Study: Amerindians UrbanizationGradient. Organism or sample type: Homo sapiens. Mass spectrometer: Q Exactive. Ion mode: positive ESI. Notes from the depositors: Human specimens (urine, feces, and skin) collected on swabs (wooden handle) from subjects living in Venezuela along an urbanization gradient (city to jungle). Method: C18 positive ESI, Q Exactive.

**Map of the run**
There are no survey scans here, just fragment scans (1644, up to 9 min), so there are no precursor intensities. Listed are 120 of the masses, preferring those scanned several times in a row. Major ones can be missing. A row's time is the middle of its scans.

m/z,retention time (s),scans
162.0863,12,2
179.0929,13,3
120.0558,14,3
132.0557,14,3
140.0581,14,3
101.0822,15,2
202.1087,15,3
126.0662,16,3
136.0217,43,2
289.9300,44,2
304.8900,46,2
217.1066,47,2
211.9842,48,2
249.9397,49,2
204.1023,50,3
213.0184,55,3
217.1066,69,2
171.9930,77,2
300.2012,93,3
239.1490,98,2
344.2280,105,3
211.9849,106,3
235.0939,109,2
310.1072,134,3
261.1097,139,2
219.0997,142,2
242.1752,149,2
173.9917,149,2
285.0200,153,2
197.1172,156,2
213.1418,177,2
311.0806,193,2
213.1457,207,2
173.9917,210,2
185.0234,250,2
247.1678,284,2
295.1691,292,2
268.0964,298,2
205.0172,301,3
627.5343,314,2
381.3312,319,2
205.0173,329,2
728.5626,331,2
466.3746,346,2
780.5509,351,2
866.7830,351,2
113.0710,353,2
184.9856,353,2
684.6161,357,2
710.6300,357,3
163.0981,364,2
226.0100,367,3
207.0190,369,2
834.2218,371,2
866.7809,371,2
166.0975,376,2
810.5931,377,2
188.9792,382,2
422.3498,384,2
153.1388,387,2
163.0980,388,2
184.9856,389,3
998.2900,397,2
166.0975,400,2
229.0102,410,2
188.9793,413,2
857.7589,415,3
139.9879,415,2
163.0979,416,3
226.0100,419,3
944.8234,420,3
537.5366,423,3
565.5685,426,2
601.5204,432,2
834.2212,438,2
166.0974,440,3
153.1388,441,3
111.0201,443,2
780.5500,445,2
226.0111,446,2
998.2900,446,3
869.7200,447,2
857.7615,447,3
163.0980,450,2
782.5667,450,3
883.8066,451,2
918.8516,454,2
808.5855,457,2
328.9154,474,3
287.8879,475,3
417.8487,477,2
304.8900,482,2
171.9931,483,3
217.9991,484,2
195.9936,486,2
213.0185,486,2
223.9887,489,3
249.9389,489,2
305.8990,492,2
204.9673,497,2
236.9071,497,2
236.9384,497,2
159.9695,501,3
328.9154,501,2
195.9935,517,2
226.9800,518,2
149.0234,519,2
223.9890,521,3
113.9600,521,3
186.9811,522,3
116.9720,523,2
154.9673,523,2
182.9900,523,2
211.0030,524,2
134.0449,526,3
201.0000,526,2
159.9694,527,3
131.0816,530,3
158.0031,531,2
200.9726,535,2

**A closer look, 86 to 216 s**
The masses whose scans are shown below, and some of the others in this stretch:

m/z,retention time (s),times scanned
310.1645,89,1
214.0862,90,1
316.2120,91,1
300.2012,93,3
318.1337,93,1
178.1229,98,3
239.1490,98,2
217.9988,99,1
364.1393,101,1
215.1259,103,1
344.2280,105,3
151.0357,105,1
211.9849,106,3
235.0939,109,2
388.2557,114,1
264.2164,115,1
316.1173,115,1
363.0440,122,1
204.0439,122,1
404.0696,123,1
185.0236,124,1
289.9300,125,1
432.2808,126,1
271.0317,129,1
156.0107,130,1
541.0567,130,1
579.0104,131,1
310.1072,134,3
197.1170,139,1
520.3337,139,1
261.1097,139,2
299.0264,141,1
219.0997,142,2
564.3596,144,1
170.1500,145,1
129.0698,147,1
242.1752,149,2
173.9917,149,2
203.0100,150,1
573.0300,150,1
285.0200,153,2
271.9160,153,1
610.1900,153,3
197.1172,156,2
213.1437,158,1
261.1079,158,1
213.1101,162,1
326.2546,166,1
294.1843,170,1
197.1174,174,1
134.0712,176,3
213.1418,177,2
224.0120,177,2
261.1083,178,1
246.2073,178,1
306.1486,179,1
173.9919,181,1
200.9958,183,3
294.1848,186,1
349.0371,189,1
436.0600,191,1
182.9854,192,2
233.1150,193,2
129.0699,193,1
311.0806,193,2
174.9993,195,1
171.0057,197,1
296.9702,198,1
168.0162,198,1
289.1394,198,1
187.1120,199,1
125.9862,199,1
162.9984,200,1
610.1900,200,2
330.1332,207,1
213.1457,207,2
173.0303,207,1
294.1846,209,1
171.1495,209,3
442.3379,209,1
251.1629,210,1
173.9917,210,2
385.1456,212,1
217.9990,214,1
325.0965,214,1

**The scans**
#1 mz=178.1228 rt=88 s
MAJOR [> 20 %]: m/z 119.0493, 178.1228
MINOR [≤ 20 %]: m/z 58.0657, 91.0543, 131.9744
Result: Composition C11H16NO+; not identified further. Likely class: Benzene and substituted derivatives. Possibly formed in the source.
Peak assignments: 58.0657 C3H8N+ | 91.0543 C7H7+ (C4H9NO lost) | 119.0493 C8H7O+ (C3H9N lost) | 178.1228 C11H16NO+ precursor

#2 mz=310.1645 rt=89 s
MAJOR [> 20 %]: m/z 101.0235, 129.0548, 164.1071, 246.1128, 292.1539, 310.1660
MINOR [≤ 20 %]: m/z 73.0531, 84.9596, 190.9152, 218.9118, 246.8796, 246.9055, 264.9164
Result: Composition C16H24NO5+; not identified further.
Peak assignments: 101.0235 C4H5O3+ | 129.0548 C6H9O3+ | 164.1071 C10H14NO+ | 246.1128 C14H16NO3+ | 292.1539 C16H22NO4+ (H2O lost) | 310.1660 C16H24NO5+ precursor

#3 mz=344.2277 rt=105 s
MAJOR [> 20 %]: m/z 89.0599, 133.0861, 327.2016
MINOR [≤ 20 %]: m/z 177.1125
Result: C14H30O8, seen as [M+NH4]+; assigned to heptaethylene glycol, OCCOCCOCCOCCOCCOCCOCCO. Likely class: Organooxygen compounds.
Peak assignments: 89.0599 C4H9O2+ (piece *CCOCCO) | 133.0861 C6H13O3+ (piece *CCOCCOCCO) | 177.1125 C8H17O4+ (piece *CCOCCOCCOCCO) | 327.2016 C14H31O8+ (NH3 lost)
Structure candidates for C14H30O8 [M+NH4]+, most likely first: heptaethylene glycol, OCCOCCOCCOCCOCCOCCOCCO 96% | none of these 4%

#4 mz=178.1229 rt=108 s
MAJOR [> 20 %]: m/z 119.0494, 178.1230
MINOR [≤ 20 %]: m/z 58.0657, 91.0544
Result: Composition C11H16NO+; not identified further. Likely class: Benzene and substituted derivatives. Possibly formed in the source.
Peak assignments: 58.0657 C3H8N+ | 91.0544 C7H7+ (C4H9NO lost) | 119.0494 C8H7O+ (C3H9N lost) | 178.1230 C11H16NO+ precursor

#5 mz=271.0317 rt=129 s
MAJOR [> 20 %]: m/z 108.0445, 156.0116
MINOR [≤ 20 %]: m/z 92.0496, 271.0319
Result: C9H10N4O2S2, seen as [M+H]+. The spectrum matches sulfamethizole, Nc1ccc(S(=O)(=O)Nc2nnc(C)s2)cc1 (MSI level 2). Class: Benzenoids > Benzene and substituted derivatives.
Peak assignments: 92.0496 C6H6N+ (piece *c1ccc(N)cc1) | 108.0445 C6H6NO+ | 156.0116 C6H6NO2S+ (piece *S(=O)(=O)c1ccc(N)cc1) | 271.0319 C9H11N4O2S2+ precursor

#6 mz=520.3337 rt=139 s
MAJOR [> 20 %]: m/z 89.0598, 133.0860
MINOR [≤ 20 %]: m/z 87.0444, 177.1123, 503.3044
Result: [M+NH4]+ of undecaethylene glycol (C22H46O12); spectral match. OCCOCCOCCOCCOCCOCCOCCOCCOCCOCCOCCO. (Organooxygen compounds).
Peak assignments: 87.0444 C4H7O2+ | 89.0598 C4H9O2+ (piece *CCOCCO) | 133.0860 C6H13O3+ (piece *CCOCCOCCO) | 177.1123 C8H17O4+ (piece *CCOCCOCCOCCO) | 503.3044 C22H47O12+ (NH3 lost)

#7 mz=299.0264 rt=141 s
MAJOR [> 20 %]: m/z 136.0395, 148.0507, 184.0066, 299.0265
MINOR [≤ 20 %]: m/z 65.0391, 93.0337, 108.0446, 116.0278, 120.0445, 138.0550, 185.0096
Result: Level 3: related to the [M+H]+ ion of sulfamethizole, Cc1nnc(NS(=O)(=O)c2ccc(N)cc2)s1, with +CO (+27.9949 Da). Likely C10H10N4O3S2, observed as [M+H]+. The scaffold is a hypothesis.
Peak assignments: 65.0391 C5H5+ | 93.0337 C6H5O+ | 108.0446 C6H6NO+ | 116.0278 C3H6N3S+ | 120.0445 C7H6NO+ | 136.0395 C7H6NO2+ | 138.0550 C7H8NO2+ | 148.0507 C7H6N3O+ | 184.0066 C7H6NO3S+ | 299.0265 C10H11N4O3S2+ precursor

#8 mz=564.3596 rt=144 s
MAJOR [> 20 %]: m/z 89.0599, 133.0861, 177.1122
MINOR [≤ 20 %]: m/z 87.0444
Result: dodecaethylene glycol, C24H50O13, [M+NH4]+, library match (level 2). SMILES OCCOCCOCCOCCOCCOCCOCCOCCOCCOCCOCCOCCO. Class: Organooxygen compounds.
Peak assignments: 87.0444 C4H7O2+ | 89.0599 C4H9O2+ (piece *CCOCCO) | 133.0861 C6H13O3+ (piece *CCOCCOCCO) | 177.1122 C8H17O4+ (piece *CCOCCOCCOCCO)

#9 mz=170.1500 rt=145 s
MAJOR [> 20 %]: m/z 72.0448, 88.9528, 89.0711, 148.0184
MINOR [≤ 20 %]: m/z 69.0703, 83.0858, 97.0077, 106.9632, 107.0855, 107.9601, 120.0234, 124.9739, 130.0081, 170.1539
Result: No confident match or formula.

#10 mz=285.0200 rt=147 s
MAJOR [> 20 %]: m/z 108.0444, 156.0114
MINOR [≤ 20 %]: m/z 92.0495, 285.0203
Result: [M+H]+, C10H9ClN4O2S, Nc1ccc(S(=O)(=O)Nc2ccc(Cl)nn2)cc1, Sulfachloropyridazine [level 2] The isomer Sulfaclozine (Nc1ccc(S(=O)(=O)Nc2cncc(Cl)n2)cc1) fits about as well. Compound class: Benzenoids > Benzene and substituted derivatives.
Peak assignments: 92.0495 C6H6N+ | 108.0444 C6H6NO+ | 156.0114 C6H6NO2S+ | 285.0203 C10H10ClN4O2S+ precursor

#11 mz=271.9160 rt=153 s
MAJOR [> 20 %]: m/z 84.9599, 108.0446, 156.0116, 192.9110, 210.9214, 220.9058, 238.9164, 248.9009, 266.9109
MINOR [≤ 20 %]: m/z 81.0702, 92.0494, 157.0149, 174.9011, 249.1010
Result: Likely inorganic or metal-containing ion.

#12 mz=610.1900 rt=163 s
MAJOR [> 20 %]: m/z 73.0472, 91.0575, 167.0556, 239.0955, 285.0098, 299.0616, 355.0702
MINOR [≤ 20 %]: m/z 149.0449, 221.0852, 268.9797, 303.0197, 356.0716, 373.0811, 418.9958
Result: Likely siloxane background ion.

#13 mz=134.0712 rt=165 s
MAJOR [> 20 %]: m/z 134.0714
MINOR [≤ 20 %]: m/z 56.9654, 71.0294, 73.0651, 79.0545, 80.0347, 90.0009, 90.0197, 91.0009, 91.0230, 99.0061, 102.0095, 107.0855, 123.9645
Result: Likely formula C7H7N3 ([M+H]+, ion C7H8N3+).

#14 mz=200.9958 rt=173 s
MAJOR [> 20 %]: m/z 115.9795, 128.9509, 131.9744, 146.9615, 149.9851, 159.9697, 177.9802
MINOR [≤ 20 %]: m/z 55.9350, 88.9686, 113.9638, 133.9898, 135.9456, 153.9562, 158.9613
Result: Likely inorganic or metal-containing ion.

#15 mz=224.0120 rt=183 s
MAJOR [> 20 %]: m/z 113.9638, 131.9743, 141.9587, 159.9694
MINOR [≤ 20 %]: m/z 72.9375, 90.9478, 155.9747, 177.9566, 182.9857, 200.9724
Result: Likely inorganic or metal-containing ion.

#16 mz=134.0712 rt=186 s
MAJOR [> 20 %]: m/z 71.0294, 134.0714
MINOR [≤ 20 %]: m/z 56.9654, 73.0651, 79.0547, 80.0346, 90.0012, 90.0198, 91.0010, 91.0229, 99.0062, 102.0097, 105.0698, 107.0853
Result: Likely formula C7H7N3 ([M+H]+, ion C7H8N3+).

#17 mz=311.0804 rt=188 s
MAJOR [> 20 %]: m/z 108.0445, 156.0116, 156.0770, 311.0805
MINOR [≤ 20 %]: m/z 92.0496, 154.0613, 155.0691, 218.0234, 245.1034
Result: C12H14N4O4S, seen as [M+H]+. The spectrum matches Sulfadimethoxine, COc1cc(NS(=O)(=O)c2ccc(N)cc2)nc(OC)n1 (MSI level 2). The isomer Sulfadoxine (COc1ncnc(NS(=O)(=O)c2ccc(N)cc2)c1OC) fits about as well. Class: Benzenoids / Benzene and substituted derivatives.
Peak assignments: 92.0496 C6H6N+ | 108.0445 C6H6NO+ | 154.0613 C6H8N3O2+ | 156.0116 C6H6NO2S+ | 156.0770 C6H10N3O2+ | 218.0234 C6H8N3O4S+ (C6H7N lost) | 245.1034 C12H13N4O2+ (H2O2S lost) | 311.0805 C12H15N4O4S+ precursor

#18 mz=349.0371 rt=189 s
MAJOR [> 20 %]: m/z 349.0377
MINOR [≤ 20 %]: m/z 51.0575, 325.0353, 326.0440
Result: Appears at about the same time as scan 17, and together they fit one molecule, C12H14N4O4S, as [M+H]+ there and [M+K]+ here. That would make the ion C12H14KN4O4S+.

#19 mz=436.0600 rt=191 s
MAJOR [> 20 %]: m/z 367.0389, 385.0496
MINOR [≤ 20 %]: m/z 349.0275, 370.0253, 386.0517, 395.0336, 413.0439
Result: Ranked ion formulas (unconfirmed): C21H14N3O6S+, score 0.47.

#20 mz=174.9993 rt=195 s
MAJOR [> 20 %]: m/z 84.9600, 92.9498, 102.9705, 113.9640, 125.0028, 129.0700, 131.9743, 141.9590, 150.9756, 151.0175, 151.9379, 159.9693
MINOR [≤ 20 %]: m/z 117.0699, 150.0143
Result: Likely inorganic or metal-containing ion.

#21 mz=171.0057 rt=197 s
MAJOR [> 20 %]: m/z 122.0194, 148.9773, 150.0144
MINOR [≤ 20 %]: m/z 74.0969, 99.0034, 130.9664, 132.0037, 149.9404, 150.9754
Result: Best ion formula, uncertain: C8H4NaO3+. Another ion of the same compound would help confirm this. Some main peaks are unassigned, so the spectrum may be mixed.

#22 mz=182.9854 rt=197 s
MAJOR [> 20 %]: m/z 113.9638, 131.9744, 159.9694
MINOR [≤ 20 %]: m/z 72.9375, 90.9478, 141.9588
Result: Likely inorganic or metal-containing ion.

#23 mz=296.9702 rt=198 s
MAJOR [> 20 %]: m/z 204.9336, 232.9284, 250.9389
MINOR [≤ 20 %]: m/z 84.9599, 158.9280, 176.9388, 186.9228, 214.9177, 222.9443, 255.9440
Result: Likely inorganic or metal-containing ion.

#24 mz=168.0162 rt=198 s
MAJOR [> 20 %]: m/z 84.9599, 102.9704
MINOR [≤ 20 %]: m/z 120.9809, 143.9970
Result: Likely inorganic or metal-containing ion.

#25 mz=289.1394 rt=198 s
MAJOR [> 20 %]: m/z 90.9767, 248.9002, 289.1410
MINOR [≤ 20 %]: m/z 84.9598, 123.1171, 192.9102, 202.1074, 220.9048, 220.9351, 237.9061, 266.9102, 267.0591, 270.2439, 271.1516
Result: Best ion formula, uncertain: C15H22NaO4+. Another ion of the same compound would help confirm this.

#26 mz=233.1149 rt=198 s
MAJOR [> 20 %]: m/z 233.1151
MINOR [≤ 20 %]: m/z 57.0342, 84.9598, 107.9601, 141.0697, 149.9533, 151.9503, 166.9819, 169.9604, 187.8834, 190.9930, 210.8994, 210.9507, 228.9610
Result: Likely inorganic or metal-containing ion. This scan alone may not settle the call.

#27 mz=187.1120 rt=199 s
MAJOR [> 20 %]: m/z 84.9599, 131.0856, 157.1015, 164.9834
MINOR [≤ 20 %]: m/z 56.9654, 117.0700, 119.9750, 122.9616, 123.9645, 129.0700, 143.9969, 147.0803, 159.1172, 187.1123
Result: Best ion formula, uncertain: C13H15O+. This scan alone may not settle the call. Some main peaks are unassigned, so the spectrum may be mixed.

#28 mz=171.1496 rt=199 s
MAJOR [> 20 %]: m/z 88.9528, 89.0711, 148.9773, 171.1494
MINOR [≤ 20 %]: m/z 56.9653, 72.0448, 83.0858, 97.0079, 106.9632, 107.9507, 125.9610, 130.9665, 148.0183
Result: Best ion formula, uncertain: C9H19N2O+. Some main peaks are unassigned, so the spectrum may be mixed.

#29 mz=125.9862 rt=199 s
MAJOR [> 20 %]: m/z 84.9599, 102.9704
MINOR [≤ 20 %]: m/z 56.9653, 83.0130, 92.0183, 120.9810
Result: Likely calcium adduct ion: CaC3H4NO2+.

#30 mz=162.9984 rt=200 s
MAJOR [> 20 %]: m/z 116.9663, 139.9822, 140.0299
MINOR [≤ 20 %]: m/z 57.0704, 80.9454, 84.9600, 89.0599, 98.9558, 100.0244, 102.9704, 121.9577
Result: Likely inorganic or metal-containing ion.

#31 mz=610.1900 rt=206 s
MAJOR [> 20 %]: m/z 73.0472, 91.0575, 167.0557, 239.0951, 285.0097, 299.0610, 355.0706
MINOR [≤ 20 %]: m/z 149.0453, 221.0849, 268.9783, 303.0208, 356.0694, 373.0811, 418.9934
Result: Likely siloxane background ion.

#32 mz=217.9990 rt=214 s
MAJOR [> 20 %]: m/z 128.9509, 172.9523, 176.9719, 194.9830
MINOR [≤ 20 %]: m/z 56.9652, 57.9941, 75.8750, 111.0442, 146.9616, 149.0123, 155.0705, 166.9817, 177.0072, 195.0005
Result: Likely inorganic or metal-containing ion.

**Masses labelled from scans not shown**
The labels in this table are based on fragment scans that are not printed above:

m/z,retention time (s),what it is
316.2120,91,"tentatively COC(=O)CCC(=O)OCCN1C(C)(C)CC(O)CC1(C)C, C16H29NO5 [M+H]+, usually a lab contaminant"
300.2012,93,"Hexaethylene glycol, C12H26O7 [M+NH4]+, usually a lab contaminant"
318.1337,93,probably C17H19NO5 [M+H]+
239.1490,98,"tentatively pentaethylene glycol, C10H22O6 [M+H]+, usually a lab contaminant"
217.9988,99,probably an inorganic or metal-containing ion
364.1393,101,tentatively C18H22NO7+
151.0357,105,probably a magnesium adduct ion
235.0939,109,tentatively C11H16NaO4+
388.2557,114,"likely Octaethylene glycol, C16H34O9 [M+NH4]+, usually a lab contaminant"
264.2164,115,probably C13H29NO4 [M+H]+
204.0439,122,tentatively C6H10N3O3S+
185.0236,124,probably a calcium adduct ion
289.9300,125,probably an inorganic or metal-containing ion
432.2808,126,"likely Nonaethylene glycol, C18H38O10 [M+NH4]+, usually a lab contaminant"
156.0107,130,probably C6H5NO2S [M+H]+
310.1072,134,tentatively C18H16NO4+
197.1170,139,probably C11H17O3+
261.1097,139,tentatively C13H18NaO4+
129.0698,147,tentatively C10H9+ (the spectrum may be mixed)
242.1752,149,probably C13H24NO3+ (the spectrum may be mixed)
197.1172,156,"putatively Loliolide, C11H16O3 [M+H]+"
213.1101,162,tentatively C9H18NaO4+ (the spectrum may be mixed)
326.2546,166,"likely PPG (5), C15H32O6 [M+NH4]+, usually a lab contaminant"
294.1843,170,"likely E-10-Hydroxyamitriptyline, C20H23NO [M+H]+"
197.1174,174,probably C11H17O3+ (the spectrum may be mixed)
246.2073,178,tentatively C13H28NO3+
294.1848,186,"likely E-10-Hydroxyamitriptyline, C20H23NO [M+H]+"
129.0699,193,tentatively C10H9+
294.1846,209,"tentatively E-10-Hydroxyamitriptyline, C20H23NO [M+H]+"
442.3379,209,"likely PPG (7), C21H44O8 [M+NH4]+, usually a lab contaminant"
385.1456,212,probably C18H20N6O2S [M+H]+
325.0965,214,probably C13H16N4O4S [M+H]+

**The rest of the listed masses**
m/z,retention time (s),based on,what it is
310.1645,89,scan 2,C16H24NO5+
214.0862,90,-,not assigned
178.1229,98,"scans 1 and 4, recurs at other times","C11H16NO+ (perhaps background, or a peak's tail)"
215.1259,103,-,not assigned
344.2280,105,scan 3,"heptaethylene glycol, C14H30O8 [M+NH4]+, usually a lab contaminant"
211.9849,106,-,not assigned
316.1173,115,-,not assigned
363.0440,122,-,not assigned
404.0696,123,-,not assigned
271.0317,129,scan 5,"putatively sulfamethizole, C9H10N4O2S2 [M+H]+, often an added standard"
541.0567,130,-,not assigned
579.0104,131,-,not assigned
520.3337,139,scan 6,"putatively undecaethylene glycol, C22H46O12 [M+NH4]+, usually a lab contaminant"
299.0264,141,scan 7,probably C10H10N4O3S2 [M+H]+
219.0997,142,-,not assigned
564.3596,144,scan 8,"putatively dodecaethylene glycol, C24H50O13 [M+NH4]+, usually a lab contaminant"
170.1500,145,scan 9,not assigned
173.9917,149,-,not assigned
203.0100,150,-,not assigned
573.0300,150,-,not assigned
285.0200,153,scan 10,"putatively Sulfachloropyridazine or an isomer, C10H9ClN4O2S [M+H]+, often an added standard"
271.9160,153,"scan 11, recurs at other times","probably an inorganic or metal-containing ion (perhaps background, or a peak's tail)"
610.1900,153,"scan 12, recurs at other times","probably a siloxane background ion (perhaps background, or a peak's tail)"
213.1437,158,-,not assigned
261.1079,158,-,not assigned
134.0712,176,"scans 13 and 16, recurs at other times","probably C7H7N3 [M+H]+ (perhaps background, or a peak's tail)"
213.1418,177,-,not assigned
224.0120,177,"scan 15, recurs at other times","probably an inorganic or metal-containing ion (perhaps background, or a peak's tail)"
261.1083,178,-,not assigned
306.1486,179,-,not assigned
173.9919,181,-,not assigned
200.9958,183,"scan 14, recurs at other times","probably an inorganic or metal-containing ion (perhaps background, or a peak's tail)"
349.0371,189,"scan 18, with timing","probably [M+K]+ of the molecule that gives 311.0806 (putatively Sulfadimethoxine or an isomer), often an added standard"
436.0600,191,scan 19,not assigned
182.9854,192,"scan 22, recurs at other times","probably an inorganic or metal-containing ion (perhaps background, or a peak's tail)"
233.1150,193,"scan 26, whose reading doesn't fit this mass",not assigned
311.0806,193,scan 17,"putatively Sulfadimethoxine or an isomer, C12H14N4O4S [M+H]+, often an added standard"
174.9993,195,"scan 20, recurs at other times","probably an inorganic or metal-containing ion (perhaps background, or a peak's tail)"
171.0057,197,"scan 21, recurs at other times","tentatively C8H4NaO3+ (the spectrum may be mixed) (perhaps background, or a peak's tail)"
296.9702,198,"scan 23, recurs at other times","probably an inorganic or metal-containing ion (perhaps background, or a peak's tail)"
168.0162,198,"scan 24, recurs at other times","probably an inorganic or metal-containing ion (perhaps background, or a peak's tail)"
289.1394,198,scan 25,tentatively C15H22NaO4+
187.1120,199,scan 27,tentatively C13H15O+ (the spectrum may be mixed)
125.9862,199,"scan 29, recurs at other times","probably a calcium adduct ion (perhaps background, or a peak's tail)"
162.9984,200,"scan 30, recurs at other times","probably an inorganic or metal-containing ion (perhaps background, or a peak's tail)"
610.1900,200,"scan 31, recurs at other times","probably a siloxane background ion (perhaps background, or a peak's tail)"
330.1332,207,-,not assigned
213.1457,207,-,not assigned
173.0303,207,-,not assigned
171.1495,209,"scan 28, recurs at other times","tentatively C9H19N2O+ (the spectrum may be mixed) (perhaps background, or a peak's tail)"
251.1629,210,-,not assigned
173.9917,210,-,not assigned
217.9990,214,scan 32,probably an inorganic or metal-containing ion

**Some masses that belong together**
- At 193 s, 2 masses probably come from one molecule, putatively Sulfadimethoxine or an isomer (C12H14N4O4S), often an added standard: 311.0806 [M+H]+ and 349.0371 [M+K]+.